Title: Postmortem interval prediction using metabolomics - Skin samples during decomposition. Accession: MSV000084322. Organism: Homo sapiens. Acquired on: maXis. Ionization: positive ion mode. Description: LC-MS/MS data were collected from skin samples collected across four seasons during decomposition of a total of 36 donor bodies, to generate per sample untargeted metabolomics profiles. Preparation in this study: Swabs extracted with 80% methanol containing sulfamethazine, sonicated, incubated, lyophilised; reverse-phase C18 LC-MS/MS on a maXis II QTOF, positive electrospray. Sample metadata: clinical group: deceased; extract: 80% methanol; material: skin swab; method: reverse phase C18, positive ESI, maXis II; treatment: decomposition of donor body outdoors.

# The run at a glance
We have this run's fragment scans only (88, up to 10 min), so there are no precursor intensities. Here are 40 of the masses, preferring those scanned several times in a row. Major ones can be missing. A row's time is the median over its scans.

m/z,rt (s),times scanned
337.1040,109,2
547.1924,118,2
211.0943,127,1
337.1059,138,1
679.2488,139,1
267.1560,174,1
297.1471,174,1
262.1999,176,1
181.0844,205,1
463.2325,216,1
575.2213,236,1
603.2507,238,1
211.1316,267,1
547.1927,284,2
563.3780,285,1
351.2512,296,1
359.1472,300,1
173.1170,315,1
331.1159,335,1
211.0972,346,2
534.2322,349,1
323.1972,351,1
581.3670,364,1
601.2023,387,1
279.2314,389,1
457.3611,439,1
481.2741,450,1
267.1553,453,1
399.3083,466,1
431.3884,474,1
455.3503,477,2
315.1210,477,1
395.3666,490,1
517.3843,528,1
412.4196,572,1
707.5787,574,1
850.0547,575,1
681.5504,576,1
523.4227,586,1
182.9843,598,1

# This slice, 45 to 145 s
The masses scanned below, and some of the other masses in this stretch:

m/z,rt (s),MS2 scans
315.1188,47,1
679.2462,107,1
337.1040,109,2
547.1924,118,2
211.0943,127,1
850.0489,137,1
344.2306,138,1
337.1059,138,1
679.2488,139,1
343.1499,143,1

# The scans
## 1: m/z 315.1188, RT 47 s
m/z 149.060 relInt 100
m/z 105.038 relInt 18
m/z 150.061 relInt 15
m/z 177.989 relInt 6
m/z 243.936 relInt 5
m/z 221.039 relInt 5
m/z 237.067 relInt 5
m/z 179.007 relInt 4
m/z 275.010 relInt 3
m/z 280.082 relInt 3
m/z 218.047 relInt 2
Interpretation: [M+H]+ of C18H18O5, probably Diethylene glycol dibenzoate, O=C(OCCOCCOC(=O)c1ccccc1)c1ccccc1. This scan alone may not settle the call. Confidence 0.85.
Possible structures for C18H18O5 [M+H]+ (probability): Diethylene glycol dibenzoate, O=C(OCCOCCOC(=O)c1ccccc1)c1ccccc1: 85%; not listed: 15%
Peak formulas, by exact mass: 149.060 C9H9O2+ (piece *CCOC(=O)c1ccccc1)

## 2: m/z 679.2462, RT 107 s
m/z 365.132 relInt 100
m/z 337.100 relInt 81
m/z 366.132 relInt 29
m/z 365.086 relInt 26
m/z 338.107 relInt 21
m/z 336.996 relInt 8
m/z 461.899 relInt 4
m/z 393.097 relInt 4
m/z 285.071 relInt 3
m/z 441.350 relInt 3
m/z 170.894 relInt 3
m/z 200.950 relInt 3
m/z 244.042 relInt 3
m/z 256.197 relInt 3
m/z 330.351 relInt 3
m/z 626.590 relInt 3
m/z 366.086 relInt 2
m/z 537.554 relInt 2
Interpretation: Best ion formula, uncertain: C35H35N8O5S+. This scan alone may not settle the call. Confidence 0.60.
Possible structures for C35H34N8O5S [M+H]+ (probability): [C-]#[N+]C(=Cc1cc2c(s1)-c1ccc(N(C)CCOC(=O)NCc3ccc(COc4nc(N)nc5nc[nH]c45)cc3)cc1C2(C)C)C(=O)OC: 19%; COC(=O)C(C#N)=Cc1cc2c(s1)-c1ccc(N(C)CCOC(=O)NCc3ccc(COc4nc(N)nc5nc[nH]c45)cc3)cc1C2(C)C: 6%; not listed: 75%

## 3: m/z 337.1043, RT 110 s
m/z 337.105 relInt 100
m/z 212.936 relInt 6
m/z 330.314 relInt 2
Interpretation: Best ion formula, uncertain: C20H17O5+. This scan alone may not settle the call.

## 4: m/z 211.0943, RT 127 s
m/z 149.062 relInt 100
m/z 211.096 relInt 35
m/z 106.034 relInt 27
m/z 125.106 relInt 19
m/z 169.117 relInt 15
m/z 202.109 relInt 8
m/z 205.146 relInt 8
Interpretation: [M+H]+ of C11H14O4, probably 2-(2-Hydroxyethoxy)ethyl benzoate, O=C(OCCOCCO)c1ccccc1. This scan alone may not settle the call. Confidence 0.70.
Possible structures for C11H14O4 [M+H]+ (probability): 2-(2-Hydroxyethoxy)ethyl benzoate, O=C(OCCOCCO)c1ccccc1: 70%; not listed: 30%
Peak formulas, by exact mass: 149.062 C9H9O2+ (piece *CCOC(=O)c1ccccc1); 211.096 C11H15O4+ precursor

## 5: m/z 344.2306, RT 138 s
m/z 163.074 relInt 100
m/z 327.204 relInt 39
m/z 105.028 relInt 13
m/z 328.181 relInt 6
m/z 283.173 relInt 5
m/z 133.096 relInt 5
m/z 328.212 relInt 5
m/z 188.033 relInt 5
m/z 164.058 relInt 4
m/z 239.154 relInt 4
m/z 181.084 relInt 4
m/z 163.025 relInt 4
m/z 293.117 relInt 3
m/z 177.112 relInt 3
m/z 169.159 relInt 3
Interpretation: [M+NH4]+ of C14H30O8, probably heptaethylene glycol, OCCOCCOCCOCCOCCOCCOCCO. This scan alone may not settle the call. Confidence 0.74.
Possible structures for C14H30O8 [M+NH4]+ (probability): heptaethylene glycol, OCCOCCOCCOCCOCCOCCOCCO: 74%; not listed: 26%
Peak formulas, by exact mass: 163.074 C10H11O2+; 283.173 C12H27O7+ (piece *OCCOCCOCCOCCOCCOCCO); 327.204 C14H31O8+ loss of NH3

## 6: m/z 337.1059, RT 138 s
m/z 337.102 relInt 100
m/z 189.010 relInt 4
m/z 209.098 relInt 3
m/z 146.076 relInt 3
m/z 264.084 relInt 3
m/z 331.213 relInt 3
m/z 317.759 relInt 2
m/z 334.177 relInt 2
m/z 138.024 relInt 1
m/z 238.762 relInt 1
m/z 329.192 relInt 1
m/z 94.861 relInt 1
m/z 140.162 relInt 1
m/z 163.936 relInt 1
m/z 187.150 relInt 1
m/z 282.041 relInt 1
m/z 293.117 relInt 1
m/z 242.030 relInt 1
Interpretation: Best ion formula, uncertain: C18H18NaO5+. Another ion of the same compound would help confirm this.

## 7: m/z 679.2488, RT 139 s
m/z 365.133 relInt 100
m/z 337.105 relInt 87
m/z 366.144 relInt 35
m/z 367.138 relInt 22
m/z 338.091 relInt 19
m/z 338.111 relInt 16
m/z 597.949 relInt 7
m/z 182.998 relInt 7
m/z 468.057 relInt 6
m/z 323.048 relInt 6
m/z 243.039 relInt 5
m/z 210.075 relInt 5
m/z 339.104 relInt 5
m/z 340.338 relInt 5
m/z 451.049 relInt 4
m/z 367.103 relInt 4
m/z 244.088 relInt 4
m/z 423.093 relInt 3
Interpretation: Best ion formula, uncertain: C35H35N8O5S+. This scan alone may not settle the call. Confidence 0.65.
Possible structures for C35H34N8O5S [M+H]+ (probability): [C-]#[N+]C(=Cc1cc2c(s1)-c1ccc(N(C)CCOC(=O)NCc3ccc(COc4nc(N)nc5nc[nH]c45)cc3)cc1C2(C)C)C(=O)OC: 21%; COC(=O)C(C#N)=Cc1cc2c(s1)-c1ccc(N(C)CCOC(=O)NCc3ccc(COc4nc(N)nc5nc[nH]c45)cc3)cc1C2(C)C: 6%; not listed: 73%
Peak formulas, by exact mass: 182.998 C5H3N4O2S+

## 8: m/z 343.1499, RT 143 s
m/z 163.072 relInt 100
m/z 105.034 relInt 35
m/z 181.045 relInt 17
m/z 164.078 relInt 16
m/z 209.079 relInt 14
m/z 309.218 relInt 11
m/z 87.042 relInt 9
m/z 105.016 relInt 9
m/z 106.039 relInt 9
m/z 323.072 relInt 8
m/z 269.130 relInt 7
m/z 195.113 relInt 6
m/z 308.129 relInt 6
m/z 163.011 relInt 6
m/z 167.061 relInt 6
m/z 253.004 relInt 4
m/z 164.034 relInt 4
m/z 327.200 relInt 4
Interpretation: The ion is C20H23O5+. This scan alone may not settle the call. Some main peaks are unassigned, so the spectrum may be mixed.

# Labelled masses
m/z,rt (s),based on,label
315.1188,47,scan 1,"likely Diethylene glycol dibenzoate, C18H18O5 [M+H]+, usually a lab contaminant"
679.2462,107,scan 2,tentatively C35H35N8O5S+
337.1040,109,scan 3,tentatively C20H17O5+
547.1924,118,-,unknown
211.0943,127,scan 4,"likely 2-(2-Hydroxyethoxy)ethyl benzoate, C11H14O4 [M+H]+, usually a lab contaminant"
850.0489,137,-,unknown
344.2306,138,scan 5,"likely heptaethylene glycol, C14H30O8 [M+NH4]+, usually a lab contaminant"
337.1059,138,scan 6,tentatively C18H18NaO5+
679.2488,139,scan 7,tentatively C35H35N8O5S+
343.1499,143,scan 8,probably C20H23O5+ (the spectrum may be mixed)